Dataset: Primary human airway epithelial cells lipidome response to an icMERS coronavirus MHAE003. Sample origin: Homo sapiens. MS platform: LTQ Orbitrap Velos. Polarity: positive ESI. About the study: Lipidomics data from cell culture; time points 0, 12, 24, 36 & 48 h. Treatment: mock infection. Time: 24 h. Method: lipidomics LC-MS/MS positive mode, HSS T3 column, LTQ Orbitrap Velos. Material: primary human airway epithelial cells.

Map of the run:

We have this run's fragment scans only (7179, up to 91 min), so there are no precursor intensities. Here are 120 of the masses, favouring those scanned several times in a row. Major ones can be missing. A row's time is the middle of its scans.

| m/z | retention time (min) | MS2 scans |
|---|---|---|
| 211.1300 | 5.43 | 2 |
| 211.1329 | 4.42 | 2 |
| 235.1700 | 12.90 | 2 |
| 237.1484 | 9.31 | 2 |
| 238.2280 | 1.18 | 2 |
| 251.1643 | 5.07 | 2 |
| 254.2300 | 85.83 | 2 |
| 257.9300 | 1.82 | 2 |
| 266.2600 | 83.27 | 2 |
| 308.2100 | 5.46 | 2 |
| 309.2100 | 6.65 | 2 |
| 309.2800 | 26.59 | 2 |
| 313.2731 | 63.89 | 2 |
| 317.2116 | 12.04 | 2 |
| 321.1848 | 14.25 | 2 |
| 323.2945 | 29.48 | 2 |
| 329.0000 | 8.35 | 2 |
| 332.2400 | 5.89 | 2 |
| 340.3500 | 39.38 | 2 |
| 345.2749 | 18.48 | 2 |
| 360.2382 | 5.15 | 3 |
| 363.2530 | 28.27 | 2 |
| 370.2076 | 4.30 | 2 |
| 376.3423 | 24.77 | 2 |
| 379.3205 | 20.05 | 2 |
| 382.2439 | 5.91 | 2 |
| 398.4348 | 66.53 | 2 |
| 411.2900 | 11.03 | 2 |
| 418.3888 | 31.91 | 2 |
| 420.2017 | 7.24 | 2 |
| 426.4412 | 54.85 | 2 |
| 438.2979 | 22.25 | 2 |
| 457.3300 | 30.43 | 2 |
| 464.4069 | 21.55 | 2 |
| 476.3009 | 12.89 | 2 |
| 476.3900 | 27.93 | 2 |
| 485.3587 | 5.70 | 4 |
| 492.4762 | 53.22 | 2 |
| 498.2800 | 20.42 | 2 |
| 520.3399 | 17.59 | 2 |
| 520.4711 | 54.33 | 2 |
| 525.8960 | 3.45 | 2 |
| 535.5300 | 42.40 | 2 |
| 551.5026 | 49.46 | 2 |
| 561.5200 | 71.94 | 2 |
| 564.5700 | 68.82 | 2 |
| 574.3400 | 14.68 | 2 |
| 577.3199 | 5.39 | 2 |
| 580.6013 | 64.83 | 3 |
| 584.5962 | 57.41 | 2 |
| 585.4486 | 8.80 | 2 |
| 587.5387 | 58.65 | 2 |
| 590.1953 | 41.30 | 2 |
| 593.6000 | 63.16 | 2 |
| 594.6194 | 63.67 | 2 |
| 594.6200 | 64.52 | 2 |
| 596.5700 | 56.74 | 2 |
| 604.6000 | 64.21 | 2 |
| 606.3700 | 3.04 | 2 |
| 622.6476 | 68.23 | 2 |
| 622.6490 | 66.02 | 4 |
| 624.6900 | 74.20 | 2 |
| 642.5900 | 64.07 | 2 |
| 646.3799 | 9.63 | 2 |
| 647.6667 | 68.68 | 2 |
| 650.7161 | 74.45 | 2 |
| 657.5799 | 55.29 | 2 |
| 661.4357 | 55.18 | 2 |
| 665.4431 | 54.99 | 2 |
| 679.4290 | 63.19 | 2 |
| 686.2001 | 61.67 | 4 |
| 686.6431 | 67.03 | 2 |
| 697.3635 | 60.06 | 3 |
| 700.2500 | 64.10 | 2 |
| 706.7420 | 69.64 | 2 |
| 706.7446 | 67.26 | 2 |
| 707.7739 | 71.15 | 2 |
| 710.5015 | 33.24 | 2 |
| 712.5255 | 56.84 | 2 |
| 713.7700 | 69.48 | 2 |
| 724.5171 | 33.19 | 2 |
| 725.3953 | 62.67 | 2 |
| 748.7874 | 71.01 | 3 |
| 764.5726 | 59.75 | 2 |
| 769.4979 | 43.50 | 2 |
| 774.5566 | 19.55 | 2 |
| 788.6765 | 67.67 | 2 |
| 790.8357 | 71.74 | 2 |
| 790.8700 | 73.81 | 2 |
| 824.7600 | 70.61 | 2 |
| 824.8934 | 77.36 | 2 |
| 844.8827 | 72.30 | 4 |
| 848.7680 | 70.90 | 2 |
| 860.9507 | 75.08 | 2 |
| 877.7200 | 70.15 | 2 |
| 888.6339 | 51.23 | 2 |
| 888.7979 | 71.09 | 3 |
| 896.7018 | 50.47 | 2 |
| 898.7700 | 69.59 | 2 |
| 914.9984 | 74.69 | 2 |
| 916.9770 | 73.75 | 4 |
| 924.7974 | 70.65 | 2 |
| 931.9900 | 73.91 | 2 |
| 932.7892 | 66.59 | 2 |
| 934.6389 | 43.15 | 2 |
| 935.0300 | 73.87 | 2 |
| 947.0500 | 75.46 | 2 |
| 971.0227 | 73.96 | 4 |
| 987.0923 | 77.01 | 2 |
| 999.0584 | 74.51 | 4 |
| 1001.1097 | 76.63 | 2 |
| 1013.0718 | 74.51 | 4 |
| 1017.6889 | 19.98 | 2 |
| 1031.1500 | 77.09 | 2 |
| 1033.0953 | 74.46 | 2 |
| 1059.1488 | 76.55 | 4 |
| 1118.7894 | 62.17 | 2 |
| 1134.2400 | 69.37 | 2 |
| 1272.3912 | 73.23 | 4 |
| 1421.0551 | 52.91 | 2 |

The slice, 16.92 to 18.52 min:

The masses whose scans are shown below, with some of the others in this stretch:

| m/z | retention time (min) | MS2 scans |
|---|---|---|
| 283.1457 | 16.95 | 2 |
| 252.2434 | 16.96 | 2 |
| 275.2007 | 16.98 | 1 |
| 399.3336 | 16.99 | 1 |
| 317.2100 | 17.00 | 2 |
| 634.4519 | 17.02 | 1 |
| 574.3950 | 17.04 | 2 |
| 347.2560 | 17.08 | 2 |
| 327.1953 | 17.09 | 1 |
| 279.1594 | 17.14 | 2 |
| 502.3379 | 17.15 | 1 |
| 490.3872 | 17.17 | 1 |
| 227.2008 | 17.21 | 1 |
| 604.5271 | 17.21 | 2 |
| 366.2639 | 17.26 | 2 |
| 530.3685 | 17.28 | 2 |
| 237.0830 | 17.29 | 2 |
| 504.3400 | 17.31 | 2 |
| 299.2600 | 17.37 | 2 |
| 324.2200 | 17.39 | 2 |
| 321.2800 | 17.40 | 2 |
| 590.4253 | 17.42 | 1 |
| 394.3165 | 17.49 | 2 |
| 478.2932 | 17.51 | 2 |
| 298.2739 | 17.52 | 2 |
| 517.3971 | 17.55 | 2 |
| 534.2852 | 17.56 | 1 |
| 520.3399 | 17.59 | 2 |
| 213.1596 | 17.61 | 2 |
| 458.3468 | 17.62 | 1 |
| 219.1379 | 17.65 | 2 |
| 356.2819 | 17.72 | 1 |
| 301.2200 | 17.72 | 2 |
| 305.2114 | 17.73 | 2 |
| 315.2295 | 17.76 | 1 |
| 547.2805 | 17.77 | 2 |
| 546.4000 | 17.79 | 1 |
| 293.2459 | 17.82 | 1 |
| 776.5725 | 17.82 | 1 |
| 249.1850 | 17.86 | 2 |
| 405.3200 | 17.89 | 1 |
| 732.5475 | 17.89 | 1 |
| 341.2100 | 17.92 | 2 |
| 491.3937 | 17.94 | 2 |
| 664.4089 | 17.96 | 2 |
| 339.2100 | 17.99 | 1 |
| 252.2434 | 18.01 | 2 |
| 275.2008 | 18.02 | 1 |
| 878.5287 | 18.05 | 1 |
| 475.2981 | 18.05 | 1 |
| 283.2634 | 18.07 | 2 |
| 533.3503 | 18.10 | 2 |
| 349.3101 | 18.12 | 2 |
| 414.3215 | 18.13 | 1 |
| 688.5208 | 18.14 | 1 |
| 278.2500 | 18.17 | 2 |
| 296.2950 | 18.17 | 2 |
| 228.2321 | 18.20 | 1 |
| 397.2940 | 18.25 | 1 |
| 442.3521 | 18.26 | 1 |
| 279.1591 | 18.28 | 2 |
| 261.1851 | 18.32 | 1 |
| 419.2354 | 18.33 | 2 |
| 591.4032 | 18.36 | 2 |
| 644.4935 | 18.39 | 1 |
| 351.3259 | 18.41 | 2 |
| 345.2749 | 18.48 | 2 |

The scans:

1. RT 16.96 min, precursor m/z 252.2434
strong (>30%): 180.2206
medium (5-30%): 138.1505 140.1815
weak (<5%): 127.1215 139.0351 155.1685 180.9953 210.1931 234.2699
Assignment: Composition C15H30N3+; not identified further. A better scan would help confirm this. Some main peaks are unassigned, so the spectrum may be mixed.

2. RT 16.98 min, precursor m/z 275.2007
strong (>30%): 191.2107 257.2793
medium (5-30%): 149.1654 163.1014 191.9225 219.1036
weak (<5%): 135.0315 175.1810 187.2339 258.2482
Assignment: Ion formula probably C18H27O2+. A better scan would help confirm this. Some main peaks are unassigned, so the spectrum may be mixed.

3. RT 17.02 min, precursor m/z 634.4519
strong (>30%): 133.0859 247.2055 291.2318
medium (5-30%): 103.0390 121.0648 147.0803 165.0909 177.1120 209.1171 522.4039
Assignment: Tentatively Nonoxynol-9, CCCCCCCCCc1ccc(OCCOCCOCCOCCOCCOCCOCCOCCOCCO)cc1 (C33H60O10, [M+NH4]+). Likely class: Phenol ethers.
Chance of each structure for C33H60O10 [M+NH4]+:
Nonoxynol-9, CCCCCCCCCc1ccc(OCCOCCOCCOCCOCCOCCOCCOCCOCCO)cc1: 0.66
CCC(C)CC(C)(CC)c1ccc(OCCOCCOCCOCCOCCOCCOCCOCCOCCO)cc1: 0.06
CCC(C)CCC(CC)c1ccc(OCCOCCOCCOCCOCCOCCOCCOCCOCCO)cc1: 0.05
CCCCCCC(C)(C)c1ccc(OCCOCCOCCOCCOCCOCCOCCOCCOCCO)cc1: 0.04
something else: 0.19
Fragment ions:
291.2318 C19H31O2+
247.2055 C17H27O+
209.1171 C12H17O3+
177.1120 C8H17O4+
165.0909 C10H13O2+
147.0803 C10H11O+
133.0859 C6H13O3+
121.0648 C8H9O+
103.0390 C4H7O3+

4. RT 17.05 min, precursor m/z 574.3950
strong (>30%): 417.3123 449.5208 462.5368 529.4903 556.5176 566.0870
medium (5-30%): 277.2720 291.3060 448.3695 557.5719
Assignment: Ion formula probably C30H56NO9+. A better scan would help confirm this. Some main peaks are unassigned, so the spectrum may be mixed.

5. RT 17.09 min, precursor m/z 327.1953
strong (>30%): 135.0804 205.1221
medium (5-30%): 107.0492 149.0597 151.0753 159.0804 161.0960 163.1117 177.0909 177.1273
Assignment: Composition C21H27O3+; not identified further.
Fragment ions:
205.1221 C13H17O2+
177.1273 C12H17O+
177.0909 C11H13O2+
163.1117 C11H15O+
161.0960 C11H13O+
159.0804 C11H11O+
151.0753 C9H11O2+
149.0597 C9H9O2+
135.0804 C9H11O+
107.0492 C7H7O+

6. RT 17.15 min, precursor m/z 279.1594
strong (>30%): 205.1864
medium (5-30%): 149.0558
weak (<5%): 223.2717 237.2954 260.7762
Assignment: Composition C16H23O4+; not identified further. A better scan would help confirm this. Some main peaks are unassigned, so the spectrum may be mixed.

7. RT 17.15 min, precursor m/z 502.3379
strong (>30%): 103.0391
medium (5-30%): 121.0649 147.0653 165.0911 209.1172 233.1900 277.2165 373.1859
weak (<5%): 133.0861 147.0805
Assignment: Tentatively CC(C)(C)CC(C)(C)c1ccc(OCCOCCOCCOCCOCCOCC(=O)O)cc1 (C26H44O8, [M+NH4]+). Likely class: Benzene and substituted derivatives.
Chance of each structure for C26H44O8 [M+NH4]+:
CC(C)(C)CC(C)(C)c1ccc(OCCOCCOCCOCCOCCOCC(=O)O)cc1: 0.68
CCCCCC(C)(C)c1ccc(OCCOCCOCCOCCOCCOCC(=O)O)cc1: 0.05
CCCCCCCCc1ccc(OCCOCCOCCOCCOCCOCC(=O)O)cc1: 0.04
something else: 0.23
Fragment ions:
373.1859 C18H29O8+
277.2165 C18H29O2+
233.1900 C16H25O+
209.1172 C12H17O3+
165.0911 C10H13O2+
147.0805 C10H11O+
147.0653 C6H11O4+
133.0861 C6H13O3+
121.0649 C8H9O+
103.0391 C4H7O3+

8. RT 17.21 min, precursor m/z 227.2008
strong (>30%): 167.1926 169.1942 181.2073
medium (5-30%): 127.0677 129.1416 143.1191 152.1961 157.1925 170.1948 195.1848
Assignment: Ion formula probably C14H27O2+. Some main peaks are unassigned, so the spectrum may be mixed.

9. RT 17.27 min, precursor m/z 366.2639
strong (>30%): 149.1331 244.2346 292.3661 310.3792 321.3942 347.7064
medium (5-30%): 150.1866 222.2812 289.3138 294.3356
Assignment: Ion formula probably C21H36NO4+. A better scan would help confirm this.

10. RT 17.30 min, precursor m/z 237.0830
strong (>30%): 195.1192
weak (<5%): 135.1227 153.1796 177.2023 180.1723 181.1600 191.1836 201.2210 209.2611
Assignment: Likely inorganic or metal-containing ion. A better scan would help confirm this.

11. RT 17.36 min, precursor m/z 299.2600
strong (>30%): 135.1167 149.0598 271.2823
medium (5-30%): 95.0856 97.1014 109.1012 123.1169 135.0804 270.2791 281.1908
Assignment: Low-mass fragments fit 123.1169 C9H15+, 109.1012 C8H13+, 97.1014 C7H13+, 95.0856 C7H11+. No confident formula. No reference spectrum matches.

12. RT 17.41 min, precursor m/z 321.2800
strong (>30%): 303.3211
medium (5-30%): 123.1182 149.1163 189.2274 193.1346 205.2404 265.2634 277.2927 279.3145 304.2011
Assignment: Ion formula probably C21H37O2+. A better scan would help confirm this.

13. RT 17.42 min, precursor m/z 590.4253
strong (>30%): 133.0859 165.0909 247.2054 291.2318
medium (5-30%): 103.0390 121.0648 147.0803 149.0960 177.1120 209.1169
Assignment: Tentatively CCCCCCCCCc1ccc(OCCOCCOCCOCCOCCOCCOCCOCCO)cc1 or a related isomer (C31H56O9, [M+NH4]+).
Chance of each structure for C31H56O9 [M+NH4]+:
CCCCCCCCCc1ccc(OCCOCCOCCOCCOCCOCCOCCOCCO)cc1: 0.26
CCCCCCC(C)(C)c1ccc(OCCOCCOCCOCCOCCOCCOCCOCCO)cc1: 0.11
something else: 0.63
Fragment ions:
291.2318 C19H31O2+
247.2054 C17H27O+
209.1169 C12H17O3+
165.0909 C10H13O2+
149.0960 C10H13O+
147.0803 C10H11O+
121.0648 C8H9O+
103.0390 C4H7O3+

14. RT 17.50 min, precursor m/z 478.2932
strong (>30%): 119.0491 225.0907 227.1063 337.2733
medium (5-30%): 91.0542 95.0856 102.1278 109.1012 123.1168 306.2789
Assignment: lysophosphatidylethanolamine; LPE 18:2; C23H44NO7P; [M+H]+. The chain is known only by its carbons and double bonds.
Fragment ions:
337.2733 C21H37O3+
306.2789 C20H36NO+
227.1063 C15H15O2+
225.0907 C15H13O2+
123.1168 C9H15+
119.0491 C8H7O+
109.1012 C8H13+
102.1278 C6H16N+
95.0856 C7H11+
91.0542 C7H7+

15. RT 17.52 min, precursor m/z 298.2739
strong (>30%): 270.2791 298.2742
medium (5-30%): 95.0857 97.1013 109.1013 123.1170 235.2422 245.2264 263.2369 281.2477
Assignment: Composition C18H36NO2+; not identified further.
Fragment ions:
298.2742 C18H36NO2+ precursor
281.2477 C18H33O2+
270.2791 C17H36NO+
263.2369 C18H31O+
245.2264 C18H29+
235.2422 C17H31+
123.1170 C9H15+
109.1013 C8H13+
97.1013 C7H13+
95.0857 C7H11+

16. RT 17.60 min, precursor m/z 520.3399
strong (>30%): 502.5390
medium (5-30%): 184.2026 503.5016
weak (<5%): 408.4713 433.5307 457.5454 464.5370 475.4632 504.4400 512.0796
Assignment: Composition C26H51NO7P+; not identified further. A better scan would help confirm this. Some main peaks are unassigned, so the spectrum may be mixed.

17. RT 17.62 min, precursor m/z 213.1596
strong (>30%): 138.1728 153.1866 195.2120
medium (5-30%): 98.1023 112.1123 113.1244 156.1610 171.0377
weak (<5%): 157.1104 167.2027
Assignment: Composition C11H21N2O2+; not identified further. A better scan would help confirm this. Some main peaks are unassigned, so the spectrum may be mixed.

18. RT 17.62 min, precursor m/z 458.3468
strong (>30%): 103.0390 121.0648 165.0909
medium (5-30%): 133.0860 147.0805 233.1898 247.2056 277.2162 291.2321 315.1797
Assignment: Tentatively CCCCCCC(C)(C)c1ccc(OCCOCCOCCOCCOCCO)cc1 or a related isomer (C25H44O6, [M+NH4]+).
Chance of each structure for C25H44O6 [M+NH4]+:
CCCCCCC(C)(C)c1ccc(OCCOCCOCCOCCOCCO)cc1: 0.39
CCCCCCCCCc1ccc(OCCOCCOCCOCCOCCO)cc1: 0.16
something else: 0.45
Fragment ions:
315.1797 C16H27O6+
247.2056 C17H27O+
233.1898 C16H25O+
165.0909 C10H13O2+
147.0805 C10H11O+
121.0648 C8H9O+
103.0390 C4H7O3+

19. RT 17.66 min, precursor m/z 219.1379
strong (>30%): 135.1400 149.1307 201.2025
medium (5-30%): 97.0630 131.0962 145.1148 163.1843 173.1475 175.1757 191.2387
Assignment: Ion formula probably C14H19O2+. A better scan would help confirm this. Some main peaks are unassigned, so the spectrum may be mixed.

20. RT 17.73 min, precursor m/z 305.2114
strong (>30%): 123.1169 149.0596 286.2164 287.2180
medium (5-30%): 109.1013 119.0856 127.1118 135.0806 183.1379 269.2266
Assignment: Low-mass fragments fit 123.1169 C9H15+, 119.0856 C9H11+, 109.1013 C8H13+. No confident formula. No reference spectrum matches.

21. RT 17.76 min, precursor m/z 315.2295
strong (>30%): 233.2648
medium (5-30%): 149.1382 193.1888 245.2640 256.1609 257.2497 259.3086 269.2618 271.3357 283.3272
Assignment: Ion formula probably C19H32NaO2+.

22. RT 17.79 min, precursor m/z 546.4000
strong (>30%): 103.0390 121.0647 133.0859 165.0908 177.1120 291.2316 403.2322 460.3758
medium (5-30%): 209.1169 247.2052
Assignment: Tentatively CCCCCCCCCc1ccc(OCCOCCOCCOCCOCCOCCOCCO)cc1 or a related isomer (C29H52O8, [M+NH4]+).
Chance of each structure for C29H52O8 [M+NH4]+:
CCCCCCCCCc1ccc(OCCOCCOCCOCCOCCOCCOCCO)cc1: 0.21
CCCCCCC(C)(C)c1ccc(OCCOCCOCCOCCOCCOCCOCCO)cc1: 0.17
something else: 0.62
Fragment ions:
403.2322 C20H35O8+
291.2316 C19H31O2+
247.2052 C17H27O+
209.1169 C12H17O3+
165.0908 C10H13O2+
121.0647 C8H9O+
103.0390 C4H7O3+

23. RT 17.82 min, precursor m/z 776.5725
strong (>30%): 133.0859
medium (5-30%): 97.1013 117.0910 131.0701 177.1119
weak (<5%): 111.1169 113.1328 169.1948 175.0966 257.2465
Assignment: Tentatively CCCCCCCCCCCCOCCOCCOCCOCCOCCOCCOCCOCCOCCOCCOCCOCCOCCO or a related isomer (C38H78O14, [M+NH4]+).
Fragment ions:
177.1119 C8H17O4+
133.0859 C6H13O3+
131.0701 C6H11O3+
117.0910 C6H13O2+
111.1169 C8H15+
97.1013 C7H13+

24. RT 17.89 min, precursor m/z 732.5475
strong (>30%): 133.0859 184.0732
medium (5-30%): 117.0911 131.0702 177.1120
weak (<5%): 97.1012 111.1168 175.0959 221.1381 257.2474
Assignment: Ranked ion formulas (unconfirmed): C40H79NO8P+, score 0.24. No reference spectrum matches.

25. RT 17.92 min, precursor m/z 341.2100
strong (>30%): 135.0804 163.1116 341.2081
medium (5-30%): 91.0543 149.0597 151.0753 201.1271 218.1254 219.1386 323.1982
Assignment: Ranked ion formulas (unconfirmed): C22H29O3+, score 0.90. Assuming C22H29O3+: peaks explained: 219.1386 C14H19O2+, 201.1271 C14H17O+, 163.1116 C11H15O+, 151.0753 C9H11O2+, 149.0597 C9H9O2+, 135.0804 C9H11O+, 91.0543 C7H7+. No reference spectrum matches.

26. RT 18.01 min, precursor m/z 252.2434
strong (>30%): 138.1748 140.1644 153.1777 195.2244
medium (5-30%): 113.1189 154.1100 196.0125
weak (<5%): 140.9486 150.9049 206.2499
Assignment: Composition C15H30N3+; not identified further. A better scan would help confirm this. Some main peaks are unassigned, so the spectrum may be mixed.

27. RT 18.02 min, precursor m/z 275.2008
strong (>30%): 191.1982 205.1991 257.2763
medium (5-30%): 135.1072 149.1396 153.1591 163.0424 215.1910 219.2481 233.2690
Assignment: Ion formula probably C18H27O2+. A better scan would help confirm this. Some main peaks are unassigned, so the spectrum may be mixed.

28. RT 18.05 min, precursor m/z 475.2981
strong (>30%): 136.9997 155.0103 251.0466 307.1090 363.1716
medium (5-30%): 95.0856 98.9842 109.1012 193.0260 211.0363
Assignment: Tentatively bis(2,4-ditert-butylphenyl) hydrogen phosphate, CC(C)(C)c1ccc(OP(=O)(O)Oc2ccc(C(C)(C)C)cc2C(C)(C)C)c(C(C)(C)C)c1 (C28H43O4P, [M+H]+). A better scan would help confirm this.
Chance of each structure for C28H43O4P [M+H]+:
bis(2,4-ditert-butylphenyl) hydrogen phosphate, CC(C)(C)c1ccc(OP(=O)(O)Oc2ccc(C(C)(C)C)cc2C(C)(C)C)c(C(C)(C)C)c1: 0.51
something else: 0.49
Fragment ions:
363.1716 C20H28O4P+
307.1090 C16H20O4P+
251.0466 C12H12O4P+
136.9997 C3H6O4P+
109.1012 C8H13+
98.9842 H4O4P+
95.0856 C7H11+

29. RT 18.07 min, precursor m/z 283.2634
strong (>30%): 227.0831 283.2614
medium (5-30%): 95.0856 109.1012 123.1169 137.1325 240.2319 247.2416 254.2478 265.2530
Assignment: C18H35O2+; most likely C18H34O2 as [M+H]+. No structure assigned.
Fragment ions:
283.2614 C18H35O2+ precursor
265.2530 C18H33O+
247.2416 C18H31+
137.1325 C10H17+
123.1169 C9H15+
109.1012 C8H13+
95.0856 C7H11+

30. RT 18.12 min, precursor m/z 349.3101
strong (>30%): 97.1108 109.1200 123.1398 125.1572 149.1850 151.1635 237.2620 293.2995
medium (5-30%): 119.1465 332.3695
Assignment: Composition C23H41O2+; not identified further. A better scan would help confirm this. Some main peaks are unassigned, so the spectrum may be mixed.

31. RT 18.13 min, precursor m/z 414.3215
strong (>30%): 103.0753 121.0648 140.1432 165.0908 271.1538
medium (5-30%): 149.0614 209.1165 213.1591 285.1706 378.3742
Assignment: Ion formula probably C23H44NO5+. A better scan would help confirm this.
Fragment ions:
285.1706 C15H25O5+
271.1538 C14H23O5+
209.1165 C12H17O3+
165.0908 C10H13O2+
140.1432 C9H18N+
121.0648 C8H9O+
103.0753 C5H11O2+

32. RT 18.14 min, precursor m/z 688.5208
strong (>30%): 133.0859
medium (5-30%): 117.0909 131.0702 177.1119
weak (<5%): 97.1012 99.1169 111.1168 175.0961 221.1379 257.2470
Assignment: Tentatively CCCCCCCCCCCCOCCOCCOCCOCCOCCOCCOCCOCCOCCOCCOCCO or a related isomer (C34H70O12, [M+NH4]+). Likely class: Organooxygen compounds.
Fragment ions:
257.2470 C16H33O2+
177.1119 C8H17O4+
133.0859 C6H13O3+
131.0702 C6H11O3+
117.0909 C6H13O2+
111.1168 C8H15+
97.1012 C7H13+

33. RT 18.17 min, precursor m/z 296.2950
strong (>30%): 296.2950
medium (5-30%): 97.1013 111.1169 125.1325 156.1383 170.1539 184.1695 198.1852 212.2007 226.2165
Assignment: C19H38NO+; most likely C19H37NO as [M+H]+. No structure assigned.
Fragment ions:
296.2950 C19H38NO+ precursor
226.2165 C14H28NO+
212.2007 C13H26NO+
198.1852 C12H24NO+
184.1695 C11H22NO+
170.1539 C10H20NO+
156.1383 C9H18NO+
125.1325 C9H17+
111.1169 C8H15+
97.1013 C7H13+

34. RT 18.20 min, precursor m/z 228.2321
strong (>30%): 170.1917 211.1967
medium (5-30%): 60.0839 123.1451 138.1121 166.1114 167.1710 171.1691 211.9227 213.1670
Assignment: Ion formula probably C14H30NO+. A better scan would help confirm this. Some main peaks are unassigned, so the spectrum may be mixed.

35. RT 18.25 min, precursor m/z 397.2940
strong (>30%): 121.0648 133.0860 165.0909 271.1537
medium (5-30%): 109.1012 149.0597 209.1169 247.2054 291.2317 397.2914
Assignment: Tentatively nonoxynol 4, CCCCCCCCCc1ccc(OCCOCCOCCOCCO)cc1 or a related isomer (C23H40O5, [M+H]+).
Chance of each structure for C23H40O5 [M+H]+:
nonoxynol 4, CCCCCCCCCc1ccc(OCCOCCOCCOCCO)cc1: 0.09
CCCCCCC(C)(C)c1ccc(OCCOCCOCCOCCO)cc1: 0.06
something else: 0.85
Fragment ions:
397.2914 C23H41O5+ precursor
291.2317 C19H31O2+
271.1537 C14H23O5+
247.2054 C17H27O+
209.1169 C12H17O3+
165.0909 C10H13O2+
149.0597 C9H9O2+
121.0648 C8H9O+
109.1012 C8H13+

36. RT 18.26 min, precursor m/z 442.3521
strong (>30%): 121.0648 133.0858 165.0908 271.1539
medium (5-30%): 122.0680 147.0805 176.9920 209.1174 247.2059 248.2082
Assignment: C25H48NO5+; most likely C25H44O5 as [M+NH4]+. No structure assigned.
Fragment ions:
271.1539 C14H23O5+
209.1174 C12H17O3+
165.0908 C10H13O2+
147.0805 C10H11O+
121.0648 C8H9O+

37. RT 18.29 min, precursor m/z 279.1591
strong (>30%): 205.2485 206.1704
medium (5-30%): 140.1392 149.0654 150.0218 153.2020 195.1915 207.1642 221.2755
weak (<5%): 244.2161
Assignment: Composition C16H23O4+; not identified further. A better scan would help confirm this. Some main peaks are unassigned, so the spectrum may be mixed.

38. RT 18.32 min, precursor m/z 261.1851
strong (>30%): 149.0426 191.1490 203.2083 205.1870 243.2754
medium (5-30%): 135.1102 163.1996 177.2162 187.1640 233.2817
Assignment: Ion formula probably C17H25O2+. A better scan would help confirm this. Some main peaks are unassigned, so the spectrum may be mixed.

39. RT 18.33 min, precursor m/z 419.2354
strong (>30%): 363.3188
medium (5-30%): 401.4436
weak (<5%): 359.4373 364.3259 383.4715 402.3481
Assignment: Composition C24H36O4P+; not identified further. A better scan would help confirm this. Some main peaks are unassigned, so the spectrum may be mixed.

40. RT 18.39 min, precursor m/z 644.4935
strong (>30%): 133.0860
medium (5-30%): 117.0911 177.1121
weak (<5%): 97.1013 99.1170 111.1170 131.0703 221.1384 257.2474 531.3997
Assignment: Tentatively CCCCCCCCCCCCOCCOCCOCCOCCOCCOCCOCCOCCOCCOCCO or a related isomer (C32H66O11, [M+NH4]+).
Fragment ions:
257.2474 C16H33O2+
177.1121 C8H17O4+
133.0860 C6H13O3+
131.0703 C6H11O3+
117.0911 C6H13O2+
111.1170 C8H15+
97.1013 C7H13+

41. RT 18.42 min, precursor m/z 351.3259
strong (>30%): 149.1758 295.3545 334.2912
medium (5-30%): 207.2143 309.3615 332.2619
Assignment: Ion formula probably C23H43O2+. A better scan would help confirm this.

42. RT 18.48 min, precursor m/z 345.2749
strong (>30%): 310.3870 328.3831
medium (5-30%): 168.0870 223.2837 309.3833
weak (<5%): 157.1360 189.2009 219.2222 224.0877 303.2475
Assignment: Ion formula probably C21H38NaO2+. This ion alone may not settle the call. Some main peaks are unassigned, so the spectrum may be mixed.

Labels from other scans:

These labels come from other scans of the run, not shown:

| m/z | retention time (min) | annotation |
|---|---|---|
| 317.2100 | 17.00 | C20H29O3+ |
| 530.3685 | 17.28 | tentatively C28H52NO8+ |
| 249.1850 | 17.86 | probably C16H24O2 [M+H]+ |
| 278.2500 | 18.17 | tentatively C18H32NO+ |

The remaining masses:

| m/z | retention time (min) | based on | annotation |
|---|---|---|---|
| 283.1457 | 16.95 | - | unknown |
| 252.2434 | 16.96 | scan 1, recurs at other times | probably C15H30N3+ (the spectrum may be mixed) (perhaps background, or a peak's tail) |
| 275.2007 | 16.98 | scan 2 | tentatively C18H27O2+ (the spectrum may be mixed) |
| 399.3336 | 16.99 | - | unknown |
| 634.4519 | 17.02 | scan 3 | tentatively Nonoxynol-9, C33H60O10 [M+NH4]+, usually a lab contaminant |
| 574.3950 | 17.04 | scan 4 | tentatively C30H56NO9+ (the spectrum may be mixed) |
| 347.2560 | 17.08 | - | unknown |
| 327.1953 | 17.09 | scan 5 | C21H27O3+ |
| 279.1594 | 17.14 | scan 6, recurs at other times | probably C16H23O4+ (the spectrum may be mixed) (perhaps background, or a peak's tail) |
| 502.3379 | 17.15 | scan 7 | tentatively CC(C)(C)CC(C)(C)c1ccc(OCCOCCOCCOCCOCCOCC(=O)O)cc1, C26H44O8 [M+NH4]+, usually a lab contaminant |
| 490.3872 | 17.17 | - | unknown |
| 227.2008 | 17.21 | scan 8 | tentatively C14H27O2+ (the spectrum may be mixed) |
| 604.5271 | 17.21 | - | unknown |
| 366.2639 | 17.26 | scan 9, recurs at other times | tentatively C21H36NO4+ (perhaps background, or a peak's tail) |
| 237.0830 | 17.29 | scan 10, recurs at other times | probably an inorganic or metal-containing ion (perhaps background, or a peak's tail) |
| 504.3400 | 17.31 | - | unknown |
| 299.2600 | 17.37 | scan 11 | unknown |
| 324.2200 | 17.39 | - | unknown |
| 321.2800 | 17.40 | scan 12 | tentatively C21H37O2+ |
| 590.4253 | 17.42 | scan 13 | tentatively CCCCCCCCCc1ccc(OCCOCCOCCOCCOCCOCCOCCOCCO)cc1 or an isomer, C31H56O9 [M+NH4]+, usually a lab contaminant |
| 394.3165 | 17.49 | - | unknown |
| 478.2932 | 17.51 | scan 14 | LPE 18:2, C23H44NO7P [M+H]+ |
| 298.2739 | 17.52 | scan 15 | C18H36NO2+ |
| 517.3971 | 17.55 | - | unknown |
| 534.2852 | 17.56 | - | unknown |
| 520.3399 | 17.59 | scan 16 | probably C26H51NO7P+ (the spectrum may be mixed) |
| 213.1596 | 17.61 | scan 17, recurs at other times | probably C11H21N2O2+ (the spectrum may be mixed) (perhaps background, or a peak's tail) |
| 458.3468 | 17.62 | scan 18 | tentatively CCCCCCC(C)(C)c1ccc(OCCOCCOCCOCCOCCO)cc1 or an isomer, C25H44O6 [M+NH4]+, usually a lab contaminant |
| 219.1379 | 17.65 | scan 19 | tentatively C14H19O2+ (the spectrum may be mixed) |
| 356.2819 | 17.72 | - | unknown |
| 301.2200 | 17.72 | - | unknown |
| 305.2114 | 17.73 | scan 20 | unknown |
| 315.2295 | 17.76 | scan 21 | tentatively C19H32NaO2+ |
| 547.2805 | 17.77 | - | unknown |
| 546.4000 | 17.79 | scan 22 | tentatively CCCCCCCCCc1ccc(OCCOCCOCCOCCOCCOCCOCCO)cc1 or an isomer, C29H52O8 [M+NH4]+, usually a lab contaminant |
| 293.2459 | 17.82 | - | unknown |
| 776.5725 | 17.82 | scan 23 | tentatively CCCCCCCCCCCCOCCOCCOCCOCCOCCOCCOCCOCCOCCOCCOCCOCCOCCO or an isomer, C38H78O14 [M+NH4]+, usually a lab contaminant |
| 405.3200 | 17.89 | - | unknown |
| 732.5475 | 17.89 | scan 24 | unknown |
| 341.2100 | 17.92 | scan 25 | unknown |
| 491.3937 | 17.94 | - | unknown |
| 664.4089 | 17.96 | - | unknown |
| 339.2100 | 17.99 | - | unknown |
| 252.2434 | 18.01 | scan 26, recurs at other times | probably C15H30N3+ (the spectrum may be mixed) (perhaps background, or a peak's tail) |
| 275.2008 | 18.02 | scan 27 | tentatively C18H27O2+ (the spectrum may be mixed) |
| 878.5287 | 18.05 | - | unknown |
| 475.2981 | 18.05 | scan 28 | tentatively bis(2,4-ditert-butylphenyl) hydrogen phosphate, C28H43O4P [M+H]+, usually a lab contaminant |
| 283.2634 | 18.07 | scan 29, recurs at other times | probably C18H34O2 [M+H]+ (perhaps background, or a peak's tail) |
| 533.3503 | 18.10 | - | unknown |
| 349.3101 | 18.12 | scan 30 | probably C23H41O2+ (the spectrum may be mixed) |
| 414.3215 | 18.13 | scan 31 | tentatively C23H44NO5+ |
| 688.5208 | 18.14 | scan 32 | tentatively CCCCCCCCCCCCOCCOCCOCCOCCOCCOCCOCCOCCOCCOCCOCCO or an isomer, C34H70O12 [M+NH4]+, usually a lab contaminant |
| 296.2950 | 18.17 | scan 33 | probably C19H37NO [M+H]+ |
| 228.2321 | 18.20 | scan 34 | tentatively C14H30NO+ (the spectrum may be mixed) |
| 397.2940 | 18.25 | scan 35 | tentatively nonoxynol 4 or an isomer, C23H40O5 [M+H]+, usually a lab contaminant |
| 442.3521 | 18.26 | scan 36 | probably C25H44O5 [M+NH4]+ |
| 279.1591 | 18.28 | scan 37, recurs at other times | probably C16H23O4+ (the spectrum may be mixed) (perhaps background, or a peak's tail) |
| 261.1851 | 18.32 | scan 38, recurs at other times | tentatively C17H25O2+ (the spectrum may be mixed) (perhaps background, or a peak's tail) |
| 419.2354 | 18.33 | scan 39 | probably C24H36O4P+ (the spectrum may be mixed) |
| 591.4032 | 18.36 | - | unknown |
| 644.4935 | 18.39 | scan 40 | tentatively CCCCCCCCCCCCOCCOCCOCCOCCOCCOCCOCCOCCOCCOCCO or an isomer, C32H66O11 [M+NH4]+, usually a lab contaminant |
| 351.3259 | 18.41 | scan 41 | tentatively C23H43O2+ |
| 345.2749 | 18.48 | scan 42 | tentatively C21H38NaO2+ (the spectrum may be mixed) |